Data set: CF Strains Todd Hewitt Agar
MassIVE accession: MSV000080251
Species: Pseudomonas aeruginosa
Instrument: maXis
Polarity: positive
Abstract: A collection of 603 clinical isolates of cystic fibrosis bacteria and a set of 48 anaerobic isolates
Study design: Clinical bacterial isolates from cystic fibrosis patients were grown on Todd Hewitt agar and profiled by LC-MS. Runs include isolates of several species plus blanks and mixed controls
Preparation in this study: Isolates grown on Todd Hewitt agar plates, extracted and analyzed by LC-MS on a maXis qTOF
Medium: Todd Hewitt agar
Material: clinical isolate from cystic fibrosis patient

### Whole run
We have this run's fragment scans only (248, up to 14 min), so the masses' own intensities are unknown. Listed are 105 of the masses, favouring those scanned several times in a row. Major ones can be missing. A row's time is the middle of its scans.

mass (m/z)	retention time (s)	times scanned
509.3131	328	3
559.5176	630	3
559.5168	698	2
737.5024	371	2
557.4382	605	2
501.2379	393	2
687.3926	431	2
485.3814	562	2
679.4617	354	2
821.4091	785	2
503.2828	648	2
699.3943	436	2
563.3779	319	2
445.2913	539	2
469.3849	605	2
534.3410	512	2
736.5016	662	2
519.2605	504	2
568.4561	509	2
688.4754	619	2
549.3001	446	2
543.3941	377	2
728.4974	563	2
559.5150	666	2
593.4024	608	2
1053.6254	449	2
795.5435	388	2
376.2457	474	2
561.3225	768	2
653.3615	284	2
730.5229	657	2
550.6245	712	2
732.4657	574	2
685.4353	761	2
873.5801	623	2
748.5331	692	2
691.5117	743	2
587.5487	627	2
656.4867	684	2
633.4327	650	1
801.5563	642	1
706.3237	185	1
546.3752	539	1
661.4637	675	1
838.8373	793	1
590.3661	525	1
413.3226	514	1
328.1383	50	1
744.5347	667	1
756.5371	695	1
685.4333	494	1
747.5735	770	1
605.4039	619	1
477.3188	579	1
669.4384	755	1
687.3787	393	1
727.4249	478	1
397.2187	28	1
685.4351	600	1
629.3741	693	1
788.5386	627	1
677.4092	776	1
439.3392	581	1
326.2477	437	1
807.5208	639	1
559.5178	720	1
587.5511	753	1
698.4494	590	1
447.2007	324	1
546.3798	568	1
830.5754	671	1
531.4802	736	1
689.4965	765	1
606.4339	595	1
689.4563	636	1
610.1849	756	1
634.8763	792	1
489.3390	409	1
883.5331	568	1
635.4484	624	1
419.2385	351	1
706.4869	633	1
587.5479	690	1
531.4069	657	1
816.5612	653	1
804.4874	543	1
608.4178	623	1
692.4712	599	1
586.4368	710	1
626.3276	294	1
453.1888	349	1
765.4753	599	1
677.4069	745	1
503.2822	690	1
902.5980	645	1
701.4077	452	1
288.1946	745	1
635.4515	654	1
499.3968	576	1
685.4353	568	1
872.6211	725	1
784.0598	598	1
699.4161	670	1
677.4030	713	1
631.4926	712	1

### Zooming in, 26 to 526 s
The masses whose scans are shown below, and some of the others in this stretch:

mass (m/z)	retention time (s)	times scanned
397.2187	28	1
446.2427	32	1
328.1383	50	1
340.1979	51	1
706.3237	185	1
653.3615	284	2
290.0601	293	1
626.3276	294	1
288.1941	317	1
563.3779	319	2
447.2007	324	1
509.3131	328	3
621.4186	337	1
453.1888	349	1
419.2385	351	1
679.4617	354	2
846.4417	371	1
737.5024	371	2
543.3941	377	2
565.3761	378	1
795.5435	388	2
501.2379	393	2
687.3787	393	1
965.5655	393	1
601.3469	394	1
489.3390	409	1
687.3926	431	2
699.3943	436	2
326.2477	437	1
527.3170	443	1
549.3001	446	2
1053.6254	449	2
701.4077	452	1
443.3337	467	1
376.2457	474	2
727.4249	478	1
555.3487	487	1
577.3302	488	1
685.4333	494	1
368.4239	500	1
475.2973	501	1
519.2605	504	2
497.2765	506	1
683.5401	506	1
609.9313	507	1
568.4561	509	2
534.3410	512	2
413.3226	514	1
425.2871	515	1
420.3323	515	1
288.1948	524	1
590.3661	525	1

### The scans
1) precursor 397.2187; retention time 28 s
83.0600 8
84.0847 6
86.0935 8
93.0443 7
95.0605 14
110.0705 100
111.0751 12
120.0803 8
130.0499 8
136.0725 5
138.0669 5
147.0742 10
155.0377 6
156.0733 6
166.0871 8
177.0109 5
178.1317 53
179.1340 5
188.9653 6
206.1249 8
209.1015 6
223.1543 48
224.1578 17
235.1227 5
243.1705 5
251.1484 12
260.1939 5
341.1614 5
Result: [M+H]+ of C17H28N6O5; a weak lead is CC(C)CC(NC(=O)C(N)Cc1cnc[nH]1)C(=O)NC(CCC(N)=O)C(=O)O or something close to it. Likely class: Polypeptides.
Peaks:
- 251.1484 C12H19N4O2+
- 243.1705 C12H23N2O3+
- 209.1015 C9H13N4O2+
- 206.1249 C6H16N5O3+
- 166.0871 C9H12NO2+
- 130.0499 C5H8NO3+
- 120.0803 C8H10N+
- 110.0705 C5H8N3+
- 95.0605 C5H7N2+
- 93.0443 C5H5N2+
- 83.0600 C4H7N2+
Ranked candidates for C17H28N6O5 [M+H]+:
- CC(C)CC(NC(=O)C(N)Cc1cnc[nH]1)C(=O)NC(CCC(N)=O)C(=O)O (0.09)
- CCC(C)C(NC(=O)C(N)Cc1cnc[nH]1)C(=O)NC(CCC(N)=O)C(=O)O (0.04)
- none of these (0.87)

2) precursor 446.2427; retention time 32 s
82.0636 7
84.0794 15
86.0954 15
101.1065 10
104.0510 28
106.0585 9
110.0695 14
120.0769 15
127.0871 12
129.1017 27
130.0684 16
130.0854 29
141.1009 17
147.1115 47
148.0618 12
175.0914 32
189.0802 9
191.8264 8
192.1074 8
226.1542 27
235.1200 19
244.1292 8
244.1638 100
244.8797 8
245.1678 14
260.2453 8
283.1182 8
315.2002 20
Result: Ion formula probably C19H36N5O5S+.
Peaks:
- 244.1638 C11H22N3O3+
- 244.1292 C10H18N3O4+
- 226.1542 C11H20N3O2+
- 192.1074 C5H14N5O3+
- 189.0802 C6H13N4OS+
- 148.0618 C6H6N5+
- 147.1115 C6H15N2O2+
- 141.1009 C7H13N2O+
- 130.0854 C6H12NO2+
- 130.0684 C6H12NS+
- 129.1017 C6H13N2O+
- 127.0871 C6H11N2O+
- 120.0769 C3H10N3O2+
- 101.1065 C5H13N2+
- 86.0954 C5H12N+
- 84.0794 C5H10N+
- 82.0636 C5H8N+
Ranked candidates for C19H35N5O5S [M+H]+:
- CSCCC(NC(=O)C(C)N)C(=O)N1CCCC1C(=O)NC(CCCCN)C(=O)O (in silico) (0.08)
- CC(C)C(NC(=O)C(N)CS)C(=O)N1CCCC1C(=O)NC(CCCCN)C(=O)O (in silico) (0.03)
- none of these (0.89)

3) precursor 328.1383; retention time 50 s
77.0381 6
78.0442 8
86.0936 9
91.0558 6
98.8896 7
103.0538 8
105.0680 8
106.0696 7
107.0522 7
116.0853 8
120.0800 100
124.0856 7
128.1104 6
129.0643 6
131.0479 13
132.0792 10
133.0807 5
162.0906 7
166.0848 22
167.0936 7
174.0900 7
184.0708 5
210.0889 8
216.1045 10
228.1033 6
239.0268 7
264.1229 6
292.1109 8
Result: Ion formula probably C15H22NO7+. Likely class: Carboxylic acids and derivatives.
Peaks:
- 264.1229 C14H18NO4+ (loss of CH2O2 + H2O)
- 210.0889 C14H12NO+
- 174.0900 C11H12NO+
- 166.0848 C9H12NO2+
- 162.0906 C10H12NO+
- 132.0792 C9H10N+
- 131.0479 C9H7O+
- 120.0800 C8H10N+
- 103.0538 C8H7+
- 77.0381 C6H5+

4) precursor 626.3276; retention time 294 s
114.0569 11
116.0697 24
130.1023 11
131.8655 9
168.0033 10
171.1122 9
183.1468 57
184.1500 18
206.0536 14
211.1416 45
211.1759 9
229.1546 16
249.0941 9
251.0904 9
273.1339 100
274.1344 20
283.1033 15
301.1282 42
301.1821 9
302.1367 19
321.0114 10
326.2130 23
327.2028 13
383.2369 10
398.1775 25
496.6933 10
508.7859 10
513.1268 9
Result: C31H44N7O7+; most likely C31H43N7O7 as [M+H]+. No structure assigned. A better scan would help confirm this.
Peaks:
- 398.1775 C15H24N7O6+
- 327.2028 C15H27N4O4+
- 301.1821 C8H25N6O6+
- 283.1033 C11H15N4O5+
- 229.1546 C11H21N2O3+
- 171.1122 C8H15N2O2+
- 116.0697 C5H10NO2+

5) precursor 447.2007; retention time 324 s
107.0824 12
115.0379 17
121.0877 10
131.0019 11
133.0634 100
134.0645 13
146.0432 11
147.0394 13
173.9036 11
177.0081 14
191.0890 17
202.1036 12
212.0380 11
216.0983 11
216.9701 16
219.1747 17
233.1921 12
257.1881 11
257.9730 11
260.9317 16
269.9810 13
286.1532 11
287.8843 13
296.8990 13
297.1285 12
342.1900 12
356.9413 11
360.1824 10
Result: Ion formula probably C24H31O8+. Much of the strong signal is not assigned to this ion.

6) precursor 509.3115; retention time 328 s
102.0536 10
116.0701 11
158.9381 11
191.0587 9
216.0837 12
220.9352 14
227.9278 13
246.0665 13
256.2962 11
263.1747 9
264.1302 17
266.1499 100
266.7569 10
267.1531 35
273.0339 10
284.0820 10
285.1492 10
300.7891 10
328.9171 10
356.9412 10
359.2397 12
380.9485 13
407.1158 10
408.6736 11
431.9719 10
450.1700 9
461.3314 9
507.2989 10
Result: Ion formula probably C32H42N2NaO2+. A better scan would help confirm this.

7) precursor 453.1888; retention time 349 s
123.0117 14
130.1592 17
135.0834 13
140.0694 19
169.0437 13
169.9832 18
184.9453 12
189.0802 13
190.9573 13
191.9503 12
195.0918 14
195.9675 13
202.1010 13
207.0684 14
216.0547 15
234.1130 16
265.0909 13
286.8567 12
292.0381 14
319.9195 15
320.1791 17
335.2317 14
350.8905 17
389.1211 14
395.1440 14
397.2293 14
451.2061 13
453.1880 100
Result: Ion formula probably C24H30NaO7+. This ion alone may not settle the call. Much of the strong signal is not assigned to this ion.

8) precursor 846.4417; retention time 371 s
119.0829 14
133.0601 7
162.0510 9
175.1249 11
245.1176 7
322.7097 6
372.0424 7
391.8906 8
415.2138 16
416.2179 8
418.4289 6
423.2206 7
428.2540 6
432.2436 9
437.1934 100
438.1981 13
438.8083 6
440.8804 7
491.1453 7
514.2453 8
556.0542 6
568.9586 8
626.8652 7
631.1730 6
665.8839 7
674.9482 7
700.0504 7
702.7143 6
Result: Ion formula probably C48H64NO12+. This ion alone may not settle the call.
Peaks:
- 514.2453 C28H36NO8+
- 437.1934 C26H29O6+
- 432.2436 C17H38NO11+
- 423.2206 C19H35O10+
- 415.2138 C17H35O11+
- 245.1176 C15H17O3+

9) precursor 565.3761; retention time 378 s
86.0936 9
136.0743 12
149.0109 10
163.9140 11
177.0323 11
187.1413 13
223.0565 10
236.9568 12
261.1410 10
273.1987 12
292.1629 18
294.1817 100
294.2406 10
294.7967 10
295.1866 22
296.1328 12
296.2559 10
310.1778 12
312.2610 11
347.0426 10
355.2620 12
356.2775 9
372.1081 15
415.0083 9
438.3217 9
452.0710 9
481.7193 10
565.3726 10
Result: Ion formula probably C36H50N2NaO2+. This ion alone may not settle the call.
Peaks:
- 565.3726 C36H50N2NaO2+ precursor
- 294.1817 C18H25NNaO+
- 136.0743 C8H10NO+

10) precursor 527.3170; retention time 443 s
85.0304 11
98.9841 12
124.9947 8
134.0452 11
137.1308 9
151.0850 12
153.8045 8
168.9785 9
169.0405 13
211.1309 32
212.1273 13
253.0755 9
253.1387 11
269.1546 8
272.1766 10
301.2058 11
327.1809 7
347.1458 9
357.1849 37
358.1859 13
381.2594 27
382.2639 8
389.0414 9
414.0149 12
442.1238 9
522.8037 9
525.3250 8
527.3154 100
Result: Ion formula probably C26H48NaO9+. A better scan would help confirm this.

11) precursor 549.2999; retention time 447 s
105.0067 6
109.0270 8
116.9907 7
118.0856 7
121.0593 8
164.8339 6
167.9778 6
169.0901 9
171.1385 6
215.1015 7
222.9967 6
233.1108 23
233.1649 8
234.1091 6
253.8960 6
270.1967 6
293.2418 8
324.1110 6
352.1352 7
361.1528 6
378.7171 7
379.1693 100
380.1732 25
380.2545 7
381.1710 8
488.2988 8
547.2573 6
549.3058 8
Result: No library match. Formula candidates: C29H45N2O6S+ 0.10. Small ions: 171.1385 C10H19O2+, 118.0856 C5H12NO2+.

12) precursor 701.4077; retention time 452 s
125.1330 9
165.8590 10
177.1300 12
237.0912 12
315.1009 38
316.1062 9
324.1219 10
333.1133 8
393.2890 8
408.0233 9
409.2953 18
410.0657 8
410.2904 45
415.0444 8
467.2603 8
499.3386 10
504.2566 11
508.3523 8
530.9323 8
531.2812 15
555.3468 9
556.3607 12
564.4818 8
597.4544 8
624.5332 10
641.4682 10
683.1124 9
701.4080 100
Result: Ion formula probably C34H62NaO13+.

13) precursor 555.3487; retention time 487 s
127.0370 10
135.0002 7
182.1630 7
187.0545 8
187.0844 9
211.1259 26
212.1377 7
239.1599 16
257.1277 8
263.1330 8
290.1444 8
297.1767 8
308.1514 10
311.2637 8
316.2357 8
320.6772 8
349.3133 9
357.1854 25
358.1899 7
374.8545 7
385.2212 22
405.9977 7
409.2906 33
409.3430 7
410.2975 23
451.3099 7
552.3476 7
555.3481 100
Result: Ion formula probably C28H52NaO9+. A better scan would help confirm this.

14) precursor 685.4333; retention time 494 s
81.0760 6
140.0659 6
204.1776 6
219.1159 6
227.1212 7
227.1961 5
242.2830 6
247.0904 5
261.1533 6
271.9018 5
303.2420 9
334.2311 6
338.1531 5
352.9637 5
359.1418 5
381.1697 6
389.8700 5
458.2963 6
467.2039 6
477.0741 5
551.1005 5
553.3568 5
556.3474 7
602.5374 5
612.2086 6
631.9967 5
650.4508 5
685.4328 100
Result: Composition C42H63NaO4P+; not identified further. This ion alone may not settle the call.

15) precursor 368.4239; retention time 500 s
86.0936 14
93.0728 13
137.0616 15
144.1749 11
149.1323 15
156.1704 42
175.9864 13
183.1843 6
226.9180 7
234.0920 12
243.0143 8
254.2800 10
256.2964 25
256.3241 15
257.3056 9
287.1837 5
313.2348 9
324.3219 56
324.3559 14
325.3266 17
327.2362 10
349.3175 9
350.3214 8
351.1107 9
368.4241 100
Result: Ion formula probably C25H54N+. Much of the strong signal is not assigned to this ion.

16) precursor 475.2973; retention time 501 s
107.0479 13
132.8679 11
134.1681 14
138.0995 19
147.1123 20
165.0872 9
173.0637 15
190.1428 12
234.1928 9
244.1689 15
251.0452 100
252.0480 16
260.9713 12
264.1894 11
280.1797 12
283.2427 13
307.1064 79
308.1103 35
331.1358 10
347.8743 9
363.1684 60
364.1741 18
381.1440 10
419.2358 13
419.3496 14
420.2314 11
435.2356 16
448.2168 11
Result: C28H44O4P+; most likely C28H43O4P as [M+H]+. No structure assigned. Likely class: Organic phosphoric acids and derivatives.
Peaks:
- 419.2358 C24H36O4P+ (loss of C4H8)
- 363.1684 C20H28O4P+
- 307.1064 C16H20O4P+
- 283.2427 C21H31+
- 251.0452 C12H12O4P+
- 107.0479 C7H7O+
Ranked candidates for C28H43O4P [M+H]+:
- CC(C)(C)CC(C)(C)c1ccc(OP(=O)(O)Oc2ccc(C(C)(C)CC(C)(C)C)cc2)cc1 (0.20)
- bis(4-tert-butylphenyl) 2-ethylhexyl phosphate, CCCCC(CC)COP(=O)(Oc1ccc(C(C)(C)C)cc1)Oc1ccc(C(C)(C)C)cc1 (0.11)
- bis(2,4-ditert-butylphenyl) hydrogen phosphate, CC(C)(C)c1ccc(OP(=O)(O)Oc2ccc(C(C)(C)C)cc2C(C)(C)C)c(C(C)(C)C)c1 (0.09)
- bis(4-octylphenyl) hydrogen phosphate, CCCCCCCCc1ccc(OP(=O)(O)Oc2ccc(CCCCCCCC)cc2)cc1 (0.05)
- none of these (0.55)

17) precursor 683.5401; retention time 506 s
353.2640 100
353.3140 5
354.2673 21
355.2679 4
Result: Composition C38H76NaO8+; not identified further. A better scan would help confirm this.
Peaks:
- 353.2640 C19H38NaO4+

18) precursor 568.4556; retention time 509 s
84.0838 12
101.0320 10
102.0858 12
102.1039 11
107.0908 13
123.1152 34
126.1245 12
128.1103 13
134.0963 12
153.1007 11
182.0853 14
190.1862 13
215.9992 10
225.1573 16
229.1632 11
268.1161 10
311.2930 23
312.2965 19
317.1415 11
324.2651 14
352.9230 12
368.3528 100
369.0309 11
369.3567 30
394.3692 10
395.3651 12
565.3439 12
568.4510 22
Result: Ion formula probably C33H62NO6+. A better scan would help confirm this.

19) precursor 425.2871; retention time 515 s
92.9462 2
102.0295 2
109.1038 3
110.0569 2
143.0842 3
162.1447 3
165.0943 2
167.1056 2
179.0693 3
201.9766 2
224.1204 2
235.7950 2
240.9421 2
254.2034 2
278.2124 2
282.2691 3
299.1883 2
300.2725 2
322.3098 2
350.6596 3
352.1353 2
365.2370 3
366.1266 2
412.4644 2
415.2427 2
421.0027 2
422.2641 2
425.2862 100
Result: Ion formula probably C22H42NaO6+. A better scan would help confirm this.

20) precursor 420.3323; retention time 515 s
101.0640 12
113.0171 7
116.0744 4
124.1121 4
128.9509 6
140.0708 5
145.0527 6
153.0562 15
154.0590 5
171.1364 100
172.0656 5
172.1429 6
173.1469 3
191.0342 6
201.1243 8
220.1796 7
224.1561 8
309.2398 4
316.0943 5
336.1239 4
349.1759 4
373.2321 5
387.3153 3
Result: [M+NH4]+ of C22H42O6; a weak lead is Triethylene glycol bis(2-ethylhexanoate), CCCCC(CC)C(=O)OCCOCCOCCOC(=O)C(CC)CCCC or something close to it. A better scan would help confirm this.
Peaks:
- 309.2398 C19H33O3+
- 171.1364 C10H19O2+

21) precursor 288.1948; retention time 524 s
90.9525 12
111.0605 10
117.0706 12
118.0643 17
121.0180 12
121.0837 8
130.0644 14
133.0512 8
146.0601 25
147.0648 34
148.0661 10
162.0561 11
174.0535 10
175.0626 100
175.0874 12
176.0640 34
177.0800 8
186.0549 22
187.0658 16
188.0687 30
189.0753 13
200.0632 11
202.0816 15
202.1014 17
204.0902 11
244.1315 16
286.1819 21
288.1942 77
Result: Composition C18H26NO2+; not identified further.

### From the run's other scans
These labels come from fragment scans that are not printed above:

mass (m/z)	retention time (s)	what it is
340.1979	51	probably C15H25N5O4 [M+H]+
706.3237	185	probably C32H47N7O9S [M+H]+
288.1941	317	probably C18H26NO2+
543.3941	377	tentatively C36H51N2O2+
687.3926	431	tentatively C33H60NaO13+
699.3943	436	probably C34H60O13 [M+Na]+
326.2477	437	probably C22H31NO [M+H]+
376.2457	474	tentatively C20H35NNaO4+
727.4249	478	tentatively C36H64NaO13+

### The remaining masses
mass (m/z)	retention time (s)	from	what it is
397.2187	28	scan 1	tentatively CC(C)CC(NC(=O)C(N)Cc1cnc[nH]1)C(=O)NC(CCC(N)=O)C(=O)O or an isomer, C17H28N6O5 [M+H]+
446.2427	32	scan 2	tentatively C19H36N5O5S+
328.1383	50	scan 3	tentatively C15H22NO7+
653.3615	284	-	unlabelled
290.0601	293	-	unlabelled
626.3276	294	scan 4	probably C31H43N7O7 [M+H]+
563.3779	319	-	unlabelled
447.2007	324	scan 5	tentatively C24H31O8+ (the spectrum may be mixed)
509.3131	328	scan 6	tentatively C32H42N2NaO2+
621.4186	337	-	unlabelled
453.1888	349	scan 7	tentatively C24H30NaO7+ (the spectrum may be mixed)
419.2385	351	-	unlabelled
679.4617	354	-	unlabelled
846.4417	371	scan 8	tentatively C48H64NO12+
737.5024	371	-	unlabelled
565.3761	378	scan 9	tentatively C36H50N2NaO2+
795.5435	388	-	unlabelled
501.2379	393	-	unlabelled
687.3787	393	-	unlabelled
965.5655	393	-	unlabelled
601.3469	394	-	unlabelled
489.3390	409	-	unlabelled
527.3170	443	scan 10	tentatively C26H48NaO9+
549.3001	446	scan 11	unlabelled
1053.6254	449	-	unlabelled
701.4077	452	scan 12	tentatively C34H62NaO13+
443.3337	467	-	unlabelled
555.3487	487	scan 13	tentatively C28H52NaO9+
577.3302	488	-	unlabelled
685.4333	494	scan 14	probably C42H63NaO4P+
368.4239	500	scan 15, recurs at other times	tentatively C25H54N+ (the spectrum may be mixed) (perhaps background, or a peak's tail)
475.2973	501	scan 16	probably C28H43O4P [M+H]+
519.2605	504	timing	probably [M+2Na-H]+ of the molecule that gives 475.2973 (C28H43O4P)
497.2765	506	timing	probably [M+Na]+ of the molecule that gives 475.2973 (C28H43O4P)
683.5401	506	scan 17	probably C38H76NaO8+
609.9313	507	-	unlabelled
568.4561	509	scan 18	tentatively C33H62NO6+
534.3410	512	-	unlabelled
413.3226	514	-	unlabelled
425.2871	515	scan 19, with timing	probably [M+Na]+ of the molecule that gives 420.3323 (tentatively Triethylene glycol bis(2-ethylhexanoate) or an isomer), usually a lab contaminant
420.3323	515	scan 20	tentatively Triethylene glycol bis(2-ethylhexanoate) or an isomer, C22H42O6 [M+NH4]+, usually a lab contaminant
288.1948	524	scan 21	probably C18H26NO2+
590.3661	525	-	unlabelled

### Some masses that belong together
- At 501 s, 3 masses probably come from one molecule, C28H43O4P: 475.2973 [M+H]+, 497.2765 [M+Na]+ and 519.2605 [M+2Na-H]+.
- At 515 s, 2 masses probably come from one molecule, tentatively Triethylene glycol bis(2-ethylhexanoate) or an isomer (C22H42O6), usually a lab contaminant: 420.3323 [M+NH4]+ and 425.2871 [M+Na]+.